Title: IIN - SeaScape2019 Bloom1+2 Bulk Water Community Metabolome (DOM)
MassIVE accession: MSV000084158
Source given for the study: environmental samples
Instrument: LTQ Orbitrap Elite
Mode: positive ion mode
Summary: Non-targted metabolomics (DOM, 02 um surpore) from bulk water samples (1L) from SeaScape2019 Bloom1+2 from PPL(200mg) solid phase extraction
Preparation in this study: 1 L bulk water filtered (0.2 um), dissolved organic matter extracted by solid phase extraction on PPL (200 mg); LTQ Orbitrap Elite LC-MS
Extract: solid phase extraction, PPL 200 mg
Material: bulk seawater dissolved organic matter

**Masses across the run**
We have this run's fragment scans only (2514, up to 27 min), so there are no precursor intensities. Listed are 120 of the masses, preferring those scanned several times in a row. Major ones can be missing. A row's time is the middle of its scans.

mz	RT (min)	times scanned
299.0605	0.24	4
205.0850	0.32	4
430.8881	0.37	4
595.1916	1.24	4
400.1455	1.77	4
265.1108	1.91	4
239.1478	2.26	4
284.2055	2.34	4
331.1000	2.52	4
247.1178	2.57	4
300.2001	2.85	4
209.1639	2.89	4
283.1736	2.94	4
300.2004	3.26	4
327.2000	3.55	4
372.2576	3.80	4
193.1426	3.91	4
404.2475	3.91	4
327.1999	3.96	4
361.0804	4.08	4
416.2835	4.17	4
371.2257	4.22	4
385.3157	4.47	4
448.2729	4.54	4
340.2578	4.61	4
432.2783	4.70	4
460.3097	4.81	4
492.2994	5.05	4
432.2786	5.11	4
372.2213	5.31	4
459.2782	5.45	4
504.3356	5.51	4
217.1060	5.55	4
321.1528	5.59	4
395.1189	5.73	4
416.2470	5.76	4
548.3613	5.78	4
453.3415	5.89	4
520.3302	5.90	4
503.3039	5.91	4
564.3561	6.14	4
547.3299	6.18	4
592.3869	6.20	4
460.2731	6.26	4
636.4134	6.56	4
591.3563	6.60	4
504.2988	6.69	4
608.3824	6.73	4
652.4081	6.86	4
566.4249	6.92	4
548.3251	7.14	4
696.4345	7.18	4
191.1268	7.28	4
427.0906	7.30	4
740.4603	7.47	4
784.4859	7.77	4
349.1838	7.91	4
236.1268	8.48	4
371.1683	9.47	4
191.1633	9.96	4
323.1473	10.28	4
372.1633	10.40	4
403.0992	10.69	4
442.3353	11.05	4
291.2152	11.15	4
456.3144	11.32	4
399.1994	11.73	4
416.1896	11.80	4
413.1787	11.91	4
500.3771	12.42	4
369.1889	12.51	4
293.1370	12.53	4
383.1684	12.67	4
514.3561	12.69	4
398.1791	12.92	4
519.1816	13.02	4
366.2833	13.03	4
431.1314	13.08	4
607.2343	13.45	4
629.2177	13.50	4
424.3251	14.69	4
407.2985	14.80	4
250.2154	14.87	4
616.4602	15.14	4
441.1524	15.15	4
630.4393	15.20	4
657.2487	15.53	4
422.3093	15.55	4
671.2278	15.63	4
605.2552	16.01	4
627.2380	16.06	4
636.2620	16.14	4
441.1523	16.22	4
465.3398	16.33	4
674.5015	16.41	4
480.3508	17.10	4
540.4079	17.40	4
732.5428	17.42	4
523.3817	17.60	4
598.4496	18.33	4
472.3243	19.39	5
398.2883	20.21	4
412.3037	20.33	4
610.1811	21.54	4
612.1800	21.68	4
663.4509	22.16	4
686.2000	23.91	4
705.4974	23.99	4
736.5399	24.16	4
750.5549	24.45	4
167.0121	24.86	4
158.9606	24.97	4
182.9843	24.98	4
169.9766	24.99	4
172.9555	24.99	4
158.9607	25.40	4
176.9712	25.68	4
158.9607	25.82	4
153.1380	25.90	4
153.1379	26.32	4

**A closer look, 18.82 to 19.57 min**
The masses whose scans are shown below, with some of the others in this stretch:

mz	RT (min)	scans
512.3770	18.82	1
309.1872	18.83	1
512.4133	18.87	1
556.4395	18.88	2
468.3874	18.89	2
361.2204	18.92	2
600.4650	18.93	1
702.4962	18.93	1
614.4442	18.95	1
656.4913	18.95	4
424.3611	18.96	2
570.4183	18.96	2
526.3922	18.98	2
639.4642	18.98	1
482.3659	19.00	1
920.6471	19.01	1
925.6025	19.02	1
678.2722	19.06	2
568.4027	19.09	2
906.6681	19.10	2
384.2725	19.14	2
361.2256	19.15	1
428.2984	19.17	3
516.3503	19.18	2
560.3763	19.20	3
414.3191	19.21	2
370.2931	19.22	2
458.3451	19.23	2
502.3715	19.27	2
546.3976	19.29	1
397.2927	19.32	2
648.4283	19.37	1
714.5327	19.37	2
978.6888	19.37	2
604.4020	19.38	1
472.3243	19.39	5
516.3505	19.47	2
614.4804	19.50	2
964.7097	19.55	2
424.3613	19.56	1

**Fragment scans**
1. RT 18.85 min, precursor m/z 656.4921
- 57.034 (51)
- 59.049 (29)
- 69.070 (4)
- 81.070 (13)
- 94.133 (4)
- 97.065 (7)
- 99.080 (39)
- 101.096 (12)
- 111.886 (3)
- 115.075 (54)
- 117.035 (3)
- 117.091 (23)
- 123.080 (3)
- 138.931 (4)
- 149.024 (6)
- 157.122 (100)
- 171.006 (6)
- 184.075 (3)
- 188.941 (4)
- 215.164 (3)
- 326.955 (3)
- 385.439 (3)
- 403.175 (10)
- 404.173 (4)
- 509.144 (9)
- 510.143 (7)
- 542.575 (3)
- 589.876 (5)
Likely formula C33H66O11 ([M+NH4]+, ion C33H70NO11+). Estimated probability 0.92. Likely class: Organooxygen compounds.
Peak assignments:
m/z 157.122 C9H17O2+
m/z 149.024 C8H5O3+
m/z 117.091 C6H13O2+
m/z 115.075 C6H11O2+
m/z 101.096 C6H13O+
m/z 99.080 C6H11O+
m/z 97.065 C6H9O+
m/z 81.070 C6H9+
m/z 69.070 C5H9+
m/z 59.049 C3H7O+
m/z 57.034 C3H5O+
Chance of each structure for C33H66O11 [M+NH4]+:
10% C=CCOCC(C)OCC(C)OCC(C)OCC(C)OCC(C)OCC(C)OCC(C)OCC(C)OCC(C)OCC(C)O (in silico)
8% C=CCOC(C)COC(C)COC(C)COC(C)COC(C)COC(C)COC(C)COC(C)COC(C)COC(C)CO (in silico)
3% CCC(C)(C)C(=O)OCC(C)OCC(C)OCC(C)OCC(C)OCC(C)OCC(C)OCC(C)OCC(C)OCC(C)O
3% C=CCOCCCOCCCOCCCOCCCOCCCOCCCOCCCOCCCOCCCOCC(C)O
76% not listed

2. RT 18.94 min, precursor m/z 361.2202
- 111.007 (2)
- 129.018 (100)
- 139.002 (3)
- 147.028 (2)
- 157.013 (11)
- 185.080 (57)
[M+H]+ of Tributyl citrate (C18H32O7); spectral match. CCCCOC(=O)CC(O)(CC(=O)OCCCC)C(=O)OCCCC. Compound class: Organic acids and derivatives / Carboxylic acids and derivatives.
Peak assignments:
m/z 185.080 C9H13O4+
m/z 157.013 C6H5O5+
m/z 129.018 C5H5O4+
m/z 111.007 C5H3O3+

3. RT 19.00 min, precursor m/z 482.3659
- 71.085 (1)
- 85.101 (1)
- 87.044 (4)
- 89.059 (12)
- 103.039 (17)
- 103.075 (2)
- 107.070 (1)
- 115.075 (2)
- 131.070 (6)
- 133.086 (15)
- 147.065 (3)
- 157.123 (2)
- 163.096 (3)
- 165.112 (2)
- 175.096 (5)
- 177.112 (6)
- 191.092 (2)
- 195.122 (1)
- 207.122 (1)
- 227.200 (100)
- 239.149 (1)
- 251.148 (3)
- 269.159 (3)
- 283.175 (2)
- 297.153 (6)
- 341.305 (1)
Likely formula C24H48O8 ([M+NH4]+, ion C24H52NO8+). Estimated probability 0.99.
Peak assignments:
m/z 297.153 C12H25O8+
m/z 227.200 C14H27O2+
m/z 177.112 C8H17O4+
m/z 175.096 C8H15O4+
m/z 133.086 C6H13O3+
m/z 131.070 C6H11O3+
m/z 103.039 C4H7O3+
m/z 89.059 C4H9O2+
Chance of each structure for C24H48O8 [M+NH4]+:
12% CCCCCCCCCCCC(=O)OCCOCCOCCOCCOCCOCCO
3% CCCCCCCCCCCCOC(=O)COCCOCCOCCOCCOCCO (in silico)
85% not listed

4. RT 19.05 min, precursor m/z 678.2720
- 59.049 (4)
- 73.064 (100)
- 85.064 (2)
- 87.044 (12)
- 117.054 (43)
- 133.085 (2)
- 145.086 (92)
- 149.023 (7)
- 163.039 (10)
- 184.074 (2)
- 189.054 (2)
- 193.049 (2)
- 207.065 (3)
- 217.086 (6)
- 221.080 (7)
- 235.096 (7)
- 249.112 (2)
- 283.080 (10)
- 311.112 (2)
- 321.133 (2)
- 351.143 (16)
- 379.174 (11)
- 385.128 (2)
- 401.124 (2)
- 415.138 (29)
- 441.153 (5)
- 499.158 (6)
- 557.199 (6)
Likely formula C33H40O14 ([M+NH4]+, ion C33H44NO14+). Estimated probability 0.93.
Peak assignments:
m/z 557.199 C29H33O11+
m/z 499.158 C26H27O10+
m/z 441.153 C24H25O8+
m/z 415.138 C22H23O8+
m/z 379.174 C20H27O7+
m/z 351.143 C18H23O7+
m/z 283.080 C13H15O7+
m/z 235.096 C13H15O4+
m/z 221.080 C12H13O4+
m/z 217.086 C13H13O3+
m/z 163.039 C9H7O3+
m/z 149.023 C8H5O3+
m/z 145.086 C7H13O3+
m/z 117.054 C5H9O3+
m/z 87.044 C4H7O2+
m/z 73.064 C4H9O+

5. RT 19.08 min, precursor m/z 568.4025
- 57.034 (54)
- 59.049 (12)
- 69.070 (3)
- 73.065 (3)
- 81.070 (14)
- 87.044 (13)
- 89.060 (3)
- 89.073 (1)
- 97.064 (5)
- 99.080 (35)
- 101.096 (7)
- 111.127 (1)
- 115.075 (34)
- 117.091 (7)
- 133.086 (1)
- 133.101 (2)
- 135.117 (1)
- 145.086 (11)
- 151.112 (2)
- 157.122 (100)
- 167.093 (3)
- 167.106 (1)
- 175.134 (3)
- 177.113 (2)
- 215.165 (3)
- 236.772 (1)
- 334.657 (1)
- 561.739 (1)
Likely formula C28H54O10 ([M+NH4]+, ion C28H58NO10+). Estimated probability 0.96.
Peak assignments:
m/z 157.122 C9H17O2+
m/z 145.086 C7H13O3+
m/z 117.091 C6H13O2+
m/z 115.075 C6H11O2+
m/z 101.096 C6H13O+
m/z 99.080 C6H11O+
m/z 97.064 C6H9O+
m/z 87.044 C4H7O2+
m/z 81.070 C6H9+
m/z 59.049 C3H7O+
m/z 57.034 C3H5O+

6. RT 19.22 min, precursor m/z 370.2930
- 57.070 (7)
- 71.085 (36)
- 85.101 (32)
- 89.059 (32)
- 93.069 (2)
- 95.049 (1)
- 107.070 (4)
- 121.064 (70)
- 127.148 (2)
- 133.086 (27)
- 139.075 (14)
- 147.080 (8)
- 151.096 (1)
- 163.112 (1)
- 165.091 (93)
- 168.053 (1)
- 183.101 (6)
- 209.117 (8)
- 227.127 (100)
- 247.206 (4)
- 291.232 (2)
Likely formula C21H36O4 ([M+NH4]+, ion C21H40NO4+). Estimated probability 0.98. Likely class: Phenol ethers.
Peak assignments:
m/z 227.127 C12H19O4+
m/z 183.101 C10H15O3+
m/z 165.091 C10H13O2+
m/z 147.080 C10H11O+
m/z 139.075 C8H11O2+
m/z 121.064 C8H9O+
m/z 85.101 C6H13+
m/z 71.085 C5H11+
m/z 57.070 C4H9+
Chance of each structure for C21H36O4 [M+NH4]+:
29% CCCCCCC(C)(C)c1ccc(OCCOCCOCCO)cc1
71% not listed

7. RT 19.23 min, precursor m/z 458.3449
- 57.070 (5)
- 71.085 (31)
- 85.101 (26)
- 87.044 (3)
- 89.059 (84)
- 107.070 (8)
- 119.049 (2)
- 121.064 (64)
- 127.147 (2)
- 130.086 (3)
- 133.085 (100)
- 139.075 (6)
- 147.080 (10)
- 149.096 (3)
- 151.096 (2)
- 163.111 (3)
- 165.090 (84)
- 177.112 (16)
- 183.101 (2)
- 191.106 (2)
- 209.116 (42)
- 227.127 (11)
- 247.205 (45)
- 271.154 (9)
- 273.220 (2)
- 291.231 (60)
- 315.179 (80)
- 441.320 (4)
Likely formula C25H44O6 ([M+NH4]+, ion C25H48NO6+). Estimated probability 0.99. Likely class: Benzene and substituted derivatives.
Peak assignments:
m/z 315.179 C16H27O6+
m/z 271.154 C14H23O5+
m/z 247.205 C17H27O+
m/z 227.127 C12H19O4+
m/z 209.116 C12H17O3+
m/z 165.090 C10H13O2+
m/z 147.080 C10H11O+
m/z 139.075 C8H11O2+
m/z 121.064 C8H9O+
m/z 107.070 C4H11O3+
m/z 85.101 C6H13+
m/z 71.085 C5H11+
m/z 57.070 C4H9+
Chance of each structure for C25H44O6 [M+NH4]+:
28% CCCCCCC(C)(C)c1ccc(OCCOCCOCCOCCOCCO)cc1
14% CCCCCCCCCc1ccc(OCCOCCOCCOCCOCCO)cc1
58% not listed

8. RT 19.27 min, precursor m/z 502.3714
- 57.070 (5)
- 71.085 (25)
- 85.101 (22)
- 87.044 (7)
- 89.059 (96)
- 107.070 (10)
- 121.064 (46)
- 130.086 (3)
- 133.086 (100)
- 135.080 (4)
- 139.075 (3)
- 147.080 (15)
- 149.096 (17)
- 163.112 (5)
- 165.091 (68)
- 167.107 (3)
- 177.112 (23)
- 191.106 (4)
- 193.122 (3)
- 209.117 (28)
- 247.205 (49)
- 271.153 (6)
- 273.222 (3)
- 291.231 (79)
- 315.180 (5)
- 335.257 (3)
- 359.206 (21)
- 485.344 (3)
The ion is C27H52NO7+. Estimated probability 1.00. Likely class: Benzene and substituted derivatives.
Peak assignments:
m/z 359.206 C18H31O7+
m/z 315.180 C16H27O6+
m/z 271.153 C14H23O5+
m/z 247.205 C17H27O+
m/z 209.117 C12H17O3+
m/z 191.106 C12H15O2+
m/z 165.091 C10H13O2+
m/z 163.112 C11H15O+
m/z 149.096 C10H13O+
m/z 147.080 C10H11O+
m/z 135.080 C9H11O+
m/z 121.064 C8H9O+
m/z 107.070 C4H11O3+
m/z 87.044 C4H7O2+
m/z 85.101 C6H13+
m/z 71.085 C5H11+
m/z 57.070 C4H9+

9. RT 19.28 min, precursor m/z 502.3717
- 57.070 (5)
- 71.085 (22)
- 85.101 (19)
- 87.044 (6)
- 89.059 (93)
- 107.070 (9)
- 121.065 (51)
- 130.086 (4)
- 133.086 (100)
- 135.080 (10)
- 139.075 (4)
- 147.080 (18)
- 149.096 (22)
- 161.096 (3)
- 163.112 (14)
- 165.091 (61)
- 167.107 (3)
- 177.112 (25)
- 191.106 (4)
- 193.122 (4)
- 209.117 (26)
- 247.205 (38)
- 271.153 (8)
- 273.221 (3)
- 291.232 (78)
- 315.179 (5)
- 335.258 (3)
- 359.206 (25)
The ion is C27H52NO7+. Estimated probability 1.00. Likely class: Benzene and substituted derivatives.
Peak assignments:
m/z 359.206 C18H31O7+
m/z 315.179 C16H27O6+
m/z 271.153 C14H23O5+
m/z 247.205 C17H27O+
m/z 209.117 C12H17O3+
m/z 191.106 C12H15O2+
m/z 165.091 C10H13O2+
m/z 163.112 C11H15O+
m/z 149.096 C10H13O+
m/z 147.080 C10H11O+
m/z 135.080 C9H11O+
m/z 121.065 C8H9O+
m/z 107.070 C4H11O3+
m/z 87.044 C4H7O2+
m/z 85.101 C6H13+
m/z 71.085 C5H11+
m/z 57.070 C4H9+

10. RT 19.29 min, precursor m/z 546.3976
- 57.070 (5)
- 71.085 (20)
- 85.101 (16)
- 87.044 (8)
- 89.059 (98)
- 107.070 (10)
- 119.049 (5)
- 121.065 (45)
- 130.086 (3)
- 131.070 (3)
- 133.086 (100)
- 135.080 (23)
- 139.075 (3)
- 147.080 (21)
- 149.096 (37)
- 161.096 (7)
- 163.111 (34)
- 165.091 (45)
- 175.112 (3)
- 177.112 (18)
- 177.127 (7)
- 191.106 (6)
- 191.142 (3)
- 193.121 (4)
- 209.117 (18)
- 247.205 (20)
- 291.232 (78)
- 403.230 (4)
[M+NH4]+ of C29H52O8; a weak lead is CCCCCCCCCc1ccc(OCCOCCOCCOCCOCCOCCOCCO)cc1 or something close to it. Estimated probability 0.52. Likely class: Benzene and substituted derivatives.
Peak assignments:
m/z 291.232 C19H31O2+
m/z 247.205 C17H27O+
m/z 209.117 C12H17O3+
m/z 193.121 C12H17O2+
m/z 191.106 C12H15O2+
m/z 177.127 C12H17O+
m/z 165.091 C10H13O2+
m/z 163.111 C11H15O+
m/z 161.096 C11H13O+
m/z 149.096 C10H13O+
m/z 147.080 C10H11O+
m/z 135.080 C9H11O+
m/z 121.065 C8H9O+
m/z 119.049 C8H7O+
m/z 107.070 C4H11O3+
m/z 87.044 C4H7O2+
m/z 85.101 C6H13+
m/z 71.085 C5H11+
m/z 57.070 C4H9+
Chance of each structure for C29H52O8 [M+NH4]+:
21% CCCCCCCCCc1ccc(OCCOCCOCCOCCOCCOCCOCCO)cc1
18% CCCCCCC(C)(C)c1ccc(OCCOCCOCCOCCOCCOCCOCCO)cc1
61% not listed

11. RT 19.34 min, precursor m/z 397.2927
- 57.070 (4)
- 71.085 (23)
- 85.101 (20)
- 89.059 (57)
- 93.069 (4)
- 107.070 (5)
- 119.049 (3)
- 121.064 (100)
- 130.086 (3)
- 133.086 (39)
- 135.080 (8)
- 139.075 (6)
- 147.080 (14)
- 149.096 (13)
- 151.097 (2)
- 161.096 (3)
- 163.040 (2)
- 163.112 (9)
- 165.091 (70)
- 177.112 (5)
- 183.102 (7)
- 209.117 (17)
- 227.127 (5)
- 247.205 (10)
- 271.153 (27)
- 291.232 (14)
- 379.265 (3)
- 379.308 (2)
Likely formula C23H40O5 ([M+H]+, ion C23H41O5+). Estimated probability 0.98.
Peak assignments:
m/z 291.232 C19H31O2+
m/z 271.153 C14H23O5+
m/z 247.205 C17H27O+
m/z 227.127 C12H19O4+
m/z 209.117 C12H17O3+
m/z 183.102 C10H15O3+
m/z 165.091 C10H13O2+
m/z 163.112 C11H15O+
m/z 149.096 C10H13O+
m/z 147.080 C10H11O+
m/z 139.075 C8H11O2+
m/z 135.080 C9H11O+
m/z 121.064 C8H9O+
m/z 107.070 C4H11O3+
m/z 93.069 C7H9+
m/z 85.101 C6H13+
m/z 71.085 C5H11+
Chance of each structure for C23H40O5 [M+H]+:
17% CCCCCCC(C)(C)c1ccc(OCCOCCOCCOCCO)cc1
15% nonoxynol 4, CCCCCCCCCc1ccc(OCCOCCOCCOCCO)cc1
68% not listed

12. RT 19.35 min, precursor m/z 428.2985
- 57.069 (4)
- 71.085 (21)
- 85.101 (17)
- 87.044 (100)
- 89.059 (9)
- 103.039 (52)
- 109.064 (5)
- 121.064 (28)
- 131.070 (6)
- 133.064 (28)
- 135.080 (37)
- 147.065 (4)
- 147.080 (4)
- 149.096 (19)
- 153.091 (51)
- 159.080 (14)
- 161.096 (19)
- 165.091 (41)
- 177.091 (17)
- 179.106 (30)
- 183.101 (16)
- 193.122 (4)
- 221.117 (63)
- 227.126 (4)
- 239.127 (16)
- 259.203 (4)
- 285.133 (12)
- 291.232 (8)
The ion is C23H42NO6+. Estimated probability 0.96.
Peak assignments:
m/z 291.232 C19H31O2+
m/z 285.133 C14H21O6+
m/z 239.127 C13H19O4+
m/z 221.117 C13H17O3+
m/z 193.122 C12H17O2+
m/z 183.101 C10H15O3+
m/z 179.106 C11H15O2+
m/z 177.091 C11H13O2+
m/z 165.091 C10H13O2+
m/z 161.096 C11H13O+
m/z 159.080 C11H11O+
m/z 153.091 C9H13O2+
m/z 149.096 C10H13O+
m/z 147.080 C10H11O+
m/z 147.065 C6H11O4+
m/z 135.080 C9H11O+
m/z 133.064 C9H9O+
m/z 131.070 C6H11O3+
m/z 121.064 C8H9O+
m/z 109.064 C7H9O+
m/z 103.039 C4H7O3+
m/z 87.044 C4H7O2+
m/z 85.101 C6H13+
m/z 71.085 C5H11+

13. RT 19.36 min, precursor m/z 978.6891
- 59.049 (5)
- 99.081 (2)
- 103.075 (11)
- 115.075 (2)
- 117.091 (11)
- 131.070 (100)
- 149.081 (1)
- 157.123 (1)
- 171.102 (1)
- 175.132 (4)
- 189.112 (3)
By mass alone: 131.070 C6H11O3+, 117.091 C6H13O2+, 103.075 C5H11O2+, 59.049 C3H7O+.

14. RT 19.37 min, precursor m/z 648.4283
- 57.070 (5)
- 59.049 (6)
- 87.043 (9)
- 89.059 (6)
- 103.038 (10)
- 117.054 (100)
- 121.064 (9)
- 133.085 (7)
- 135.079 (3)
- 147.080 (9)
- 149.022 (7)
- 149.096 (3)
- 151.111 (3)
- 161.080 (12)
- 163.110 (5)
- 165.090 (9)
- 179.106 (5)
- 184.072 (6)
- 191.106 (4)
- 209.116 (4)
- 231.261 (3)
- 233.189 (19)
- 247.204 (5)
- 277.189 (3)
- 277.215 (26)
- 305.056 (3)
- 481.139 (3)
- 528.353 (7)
Likely formula C33H58O11 ([M+NH4]+, ion C33H62NO11+). Estimated probability 0.96. Likely class: Benzene and substituted derivatives.
Peak assignments:
m/z 528.353 C28H50NO8+
m/z 277.215 C18H29O2+
m/z 247.204 C17H27O+
m/z 233.189 C16H25O+
m/z 209.116 C12H17O3+
m/z 191.106 C12H15O2+
m/z 179.106 C11H15O2+
m/z 165.090 C10H13O2+
m/z 163.110 C11H15O+
m/z 161.080 C7H13O4+
m/z 149.022 C8H5O3+
m/z 147.080 C10H11O+
m/z 133.085 C6H13O3+
m/z 121.064 C8H9O+
m/z 117.054 C5H9O3+
m/z 103.038 C4H7O3+
m/z 89.059 C4H9O2+
m/z 87.043 C4H7O2+
m/z 59.049 C3H7O+
m/z 57.070 C4H9+
Chance of each structure for C33H58O11 [M+NH4]+:
19% COC(=O)COCCOCCOCCOCCOCCOCCOCCOCCOc1ccc(C(C)(C)CC(C)(C)C)cc1 (in silico)
4% CCCCCCCCc1ccc(OCCOCCOCCOCCOCCOCCOCCOCCOCC(=O)OC)cc1
77% not listed

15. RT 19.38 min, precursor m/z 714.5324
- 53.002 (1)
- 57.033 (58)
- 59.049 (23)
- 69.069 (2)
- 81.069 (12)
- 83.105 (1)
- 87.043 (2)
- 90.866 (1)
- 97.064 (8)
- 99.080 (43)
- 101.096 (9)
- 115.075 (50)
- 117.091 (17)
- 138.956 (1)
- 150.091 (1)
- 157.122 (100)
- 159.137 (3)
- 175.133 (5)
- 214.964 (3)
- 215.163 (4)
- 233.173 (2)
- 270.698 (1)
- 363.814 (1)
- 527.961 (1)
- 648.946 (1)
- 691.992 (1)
Best ion formula, uncertain: C36H76NO12+. Estimated probability 0.57.
Peak assignments:
m/z 215.163 C12H23O3+
m/z 175.133 C9H19O3+
m/z 157.122 C9H17O2+
m/z 117.091 C6H13O2+
m/z 115.075 C6H11O2+
m/z 101.096 C6H13O+
m/z 99.080 C6H11O+
m/z 97.064 C6H9O+
m/z 81.069 C6H9+
m/z 59.049 C3H7O+
m/z 57.033 C3H5O+
Chance of each structure for C36H72O12 [M+NH4]+:
14% C=CCOCC(C)OCC(C)OCC(C)OCC(C)OCC(C)OCC(C)OCC(C)OCC(C)OCC(C)OCC(C)OCC(C)O (in silico)
86% not listed

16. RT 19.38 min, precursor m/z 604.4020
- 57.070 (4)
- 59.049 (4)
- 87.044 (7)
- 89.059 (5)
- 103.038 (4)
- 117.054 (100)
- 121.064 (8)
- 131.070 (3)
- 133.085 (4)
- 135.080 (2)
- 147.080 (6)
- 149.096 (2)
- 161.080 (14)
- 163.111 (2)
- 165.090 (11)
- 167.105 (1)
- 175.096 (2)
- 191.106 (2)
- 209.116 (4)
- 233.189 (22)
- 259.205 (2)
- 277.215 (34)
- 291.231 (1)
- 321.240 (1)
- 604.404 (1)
Likely formula C31H54O10 ([M+NH4]+, ion C31H58NO10+). Estimated probability 1.00. Likely class: Benzene and substituted derivatives.
Peak assignments:
m/z 604.404 precursor
m/z 277.215 C18H29O2+
m/z 233.189 C16H25O+
m/z 209.116 C12H17O3+
m/z 165.090 C10H13O2+
m/z 161.080 C7H13O4+
m/z 147.080 C10H11O+
m/z 133.085 C6H13O3+
m/z 121.064 C8H9O+
m/z 117.054 C5H9O3+
m/z 103.038 C4H7O3+
m/z 89.059 C4H9O2+
m/z 87.044 C4H7O2+
m/z 59.049 C3H7O+
Chance of each structure for C31H54O10 [M+NH4]+:
17% COC(=O)COCCOCCOCCOCCOCCOCCOCCOc1ccc(C(C)(C)CC(C)(C)C)cc1 (in silico)
10% CCCCCCCCc1ccc(OCCOCCOCCOCCOCCOCCOCCOCC(=O)OC)cc1
73% not listed

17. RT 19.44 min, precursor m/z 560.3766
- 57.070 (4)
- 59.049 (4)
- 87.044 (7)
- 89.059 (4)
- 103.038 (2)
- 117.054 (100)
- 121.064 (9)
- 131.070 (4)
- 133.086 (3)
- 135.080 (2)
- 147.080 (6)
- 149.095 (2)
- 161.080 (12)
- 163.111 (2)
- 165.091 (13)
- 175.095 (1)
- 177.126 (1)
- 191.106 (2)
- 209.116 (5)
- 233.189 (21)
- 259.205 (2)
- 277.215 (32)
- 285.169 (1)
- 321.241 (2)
Likely formula C29H50O9 ([M+NH4]+, ion C29H54NO9+). Estimated probability 0.99. Likely class: Benzene and substituted derivatives.
Peak assignments:
m/z 277.215 C18H29O2+
m/z 233.189 C16H25O+
m/z 209.116 C12H17O3+
m/z 165.091 C10H13O2+
m/z 161.080 C7H13O4+
m/z 147.080 C10H11O+
m/z 121.064 C8H9O+
m/z 117.054 C5H9O3+
m/z 89.059 C4H9O2+
m/z 87.044 C4H7O2+
Chance of each structure for C29H50O9 [M+NH4]+:
22% COC(=O)COCCOCCOCCOCCOCCOCCOc1ccc(C(C)(C)CC(C)(C)C)cc1 (in silico)
4% CCCCCCCCc1ccc(OCCOCCOCCOCCOCCOCCOCC(=O)OC)cc1
74% not listed

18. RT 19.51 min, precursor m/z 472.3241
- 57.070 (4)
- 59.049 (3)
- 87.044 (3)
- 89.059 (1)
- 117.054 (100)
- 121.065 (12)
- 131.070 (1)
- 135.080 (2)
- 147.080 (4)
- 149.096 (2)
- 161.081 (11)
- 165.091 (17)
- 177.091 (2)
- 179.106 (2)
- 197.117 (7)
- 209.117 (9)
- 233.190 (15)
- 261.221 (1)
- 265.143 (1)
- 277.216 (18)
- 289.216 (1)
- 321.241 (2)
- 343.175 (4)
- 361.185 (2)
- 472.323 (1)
Likely formula C25H42O7 ([M+NH4]+, ion C25H46NO7+). Estimated probability 0.99. Likely class: Benzene and substituted derivatives.
Peak assignments:
m/z 472.323 precursor
m/z 277.216 C18H29O2+
m/z 233.190 C16H25O+
m/z 209.117 C12H17O3+
m/z 197.117 C11H17O3+
m/z 165.091 C10H13O2+
m/z 161.081 C7H13O4+
m/z 121.065 C8H9O+
m/z 117.054 C5H9O3+
Chance of each structure for C25H42O7 [M+NH4]+:
21% COC(=O)COCCOCCOCCOCCOc1ccc(C(C)(C)CC(C)(C)C)cc1 (in silico)
4% CCCCCCCCc1ccc(OCCOCCOCCOCCOCC(=O)OC)cc1
75% not listed

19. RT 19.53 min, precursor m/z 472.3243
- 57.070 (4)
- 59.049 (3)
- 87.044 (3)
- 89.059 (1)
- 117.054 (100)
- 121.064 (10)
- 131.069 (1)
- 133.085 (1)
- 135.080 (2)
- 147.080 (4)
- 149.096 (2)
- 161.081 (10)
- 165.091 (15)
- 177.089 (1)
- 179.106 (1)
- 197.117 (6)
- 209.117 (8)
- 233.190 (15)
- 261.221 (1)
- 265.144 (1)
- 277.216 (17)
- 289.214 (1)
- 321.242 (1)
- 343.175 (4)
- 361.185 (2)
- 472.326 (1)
Likely formula C25H42O7 ([M+NH4]+, ion C25H46NO7+). Estimated probability 0.99. Likely class: Benzene and substituted derivatives.
Peak assignments:
m/z 472.326 precursor
m/z 343.175 C17H27O7+
m/z 277.216 C18H29O2+
m/z 233.190 C16H25O+
m/z 209.117 C12H17O3+
m/z 197.117 C11H17O3+
m/z 165.091 C10H13O2+
m/z 161.081 C7H13O4+
m/z 121.064 C8H9O+
m/z 117.054 C5H9O3+
m/z 57.070 C4H9+
Chance of each structure for C25H42O7 [M+NH4]+:
21% COC(=O)COCCOCCOCCOCCOc1ccc(C(C)(C)CC(C)(C)C)cc1 (in silico)
4% CCCCCCCCc1ccc(OCCOCCOCCOCCOCC(=O)OC)cc1
75% not listed

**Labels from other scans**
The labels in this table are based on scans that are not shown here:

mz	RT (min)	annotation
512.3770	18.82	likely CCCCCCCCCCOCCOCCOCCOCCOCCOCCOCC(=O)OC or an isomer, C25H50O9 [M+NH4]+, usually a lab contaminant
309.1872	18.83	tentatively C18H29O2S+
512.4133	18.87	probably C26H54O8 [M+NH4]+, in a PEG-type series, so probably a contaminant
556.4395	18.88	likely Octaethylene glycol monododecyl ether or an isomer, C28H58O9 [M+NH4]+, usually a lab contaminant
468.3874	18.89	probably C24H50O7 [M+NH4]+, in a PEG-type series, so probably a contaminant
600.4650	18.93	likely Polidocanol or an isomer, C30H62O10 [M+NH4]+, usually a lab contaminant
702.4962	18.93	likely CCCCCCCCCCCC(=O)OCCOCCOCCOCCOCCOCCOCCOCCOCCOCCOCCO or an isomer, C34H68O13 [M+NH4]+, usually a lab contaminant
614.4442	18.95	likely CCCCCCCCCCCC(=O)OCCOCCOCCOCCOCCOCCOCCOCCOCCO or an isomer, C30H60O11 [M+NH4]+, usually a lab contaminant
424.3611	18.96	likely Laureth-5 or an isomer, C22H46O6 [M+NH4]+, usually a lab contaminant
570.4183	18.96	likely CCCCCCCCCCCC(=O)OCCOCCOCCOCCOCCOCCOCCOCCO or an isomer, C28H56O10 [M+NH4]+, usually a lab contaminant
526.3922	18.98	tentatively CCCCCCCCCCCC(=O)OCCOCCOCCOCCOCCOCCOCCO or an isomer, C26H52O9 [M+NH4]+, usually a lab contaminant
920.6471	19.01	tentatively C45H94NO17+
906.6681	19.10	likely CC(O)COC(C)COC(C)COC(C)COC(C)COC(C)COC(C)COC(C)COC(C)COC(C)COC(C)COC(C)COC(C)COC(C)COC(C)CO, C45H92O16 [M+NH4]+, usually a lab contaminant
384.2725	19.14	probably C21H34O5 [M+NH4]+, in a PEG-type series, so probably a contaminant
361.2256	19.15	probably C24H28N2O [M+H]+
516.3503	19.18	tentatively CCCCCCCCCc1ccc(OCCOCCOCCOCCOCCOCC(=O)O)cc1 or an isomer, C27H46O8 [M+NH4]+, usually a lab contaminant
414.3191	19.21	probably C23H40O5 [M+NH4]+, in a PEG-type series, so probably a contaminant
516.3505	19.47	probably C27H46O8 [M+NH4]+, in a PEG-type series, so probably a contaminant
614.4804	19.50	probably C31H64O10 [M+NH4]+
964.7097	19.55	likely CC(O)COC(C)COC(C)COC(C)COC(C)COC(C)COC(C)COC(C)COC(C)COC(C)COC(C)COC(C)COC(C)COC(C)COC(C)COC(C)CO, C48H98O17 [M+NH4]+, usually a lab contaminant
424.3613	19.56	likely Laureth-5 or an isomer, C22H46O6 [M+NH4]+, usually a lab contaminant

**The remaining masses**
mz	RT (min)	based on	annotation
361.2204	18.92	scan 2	putatively Tributyl citrate, C18H32O7 [M+H]+, usually a lab contaminant
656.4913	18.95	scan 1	probably C33H66O11 [M+NH4]+
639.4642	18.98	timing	probably [M+H]+ of the molecule that gives 656.4913 (C33H66O11)
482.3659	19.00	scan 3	probably C24H48O8 [M+NH4]+
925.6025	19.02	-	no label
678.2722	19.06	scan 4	probably C33H40O14 [M+NH4]+
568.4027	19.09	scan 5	probably C28H54O10 [M+NH4]+
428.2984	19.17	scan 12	C23H42NO6+, in a PEG-type series, so probably a contaminant
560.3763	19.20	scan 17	probably C29H50O9 [M+NH4]+, in a PEG-type series, so probably a contaminant
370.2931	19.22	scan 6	probably C21H36O4 [M+NH4]+, in a PEG-type series, so probably a contaminant
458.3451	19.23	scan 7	probably C25H44O6 [M+NH4]+, in a PEG-type series, so probably a contaminant
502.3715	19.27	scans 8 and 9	C27H52NO7+, in a PEG-type series, so probably a contaminant
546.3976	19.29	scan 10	tentatively CCCCCCCCCc1ccc(OCCOCCOCCOCCOCCOCCOCCO)cc1 or an isomer, C29H52O8 [M+NH4]+, usually a lab contaminant
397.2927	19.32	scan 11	probably C23H40O5 [M+H]+
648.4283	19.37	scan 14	probably C33H58O11 [M+NH4]+, in a PEG-type series, so probably a contaminant
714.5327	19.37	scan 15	tentatively C36H76NO12+
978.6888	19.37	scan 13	no label
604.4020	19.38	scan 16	probably C31H54O10 [M+NH4]+, in a PEG-type series, so probably a contaminant
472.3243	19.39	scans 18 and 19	probably C25H42O7 [M+NH4]+, in a PEG-type series, so probably a contaminant

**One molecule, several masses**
- At 18.95 min, 2 masses probably come from one molecule, C33H66O11: 656.4913 [M+NH4]+ and 639.4642 [M+H]+.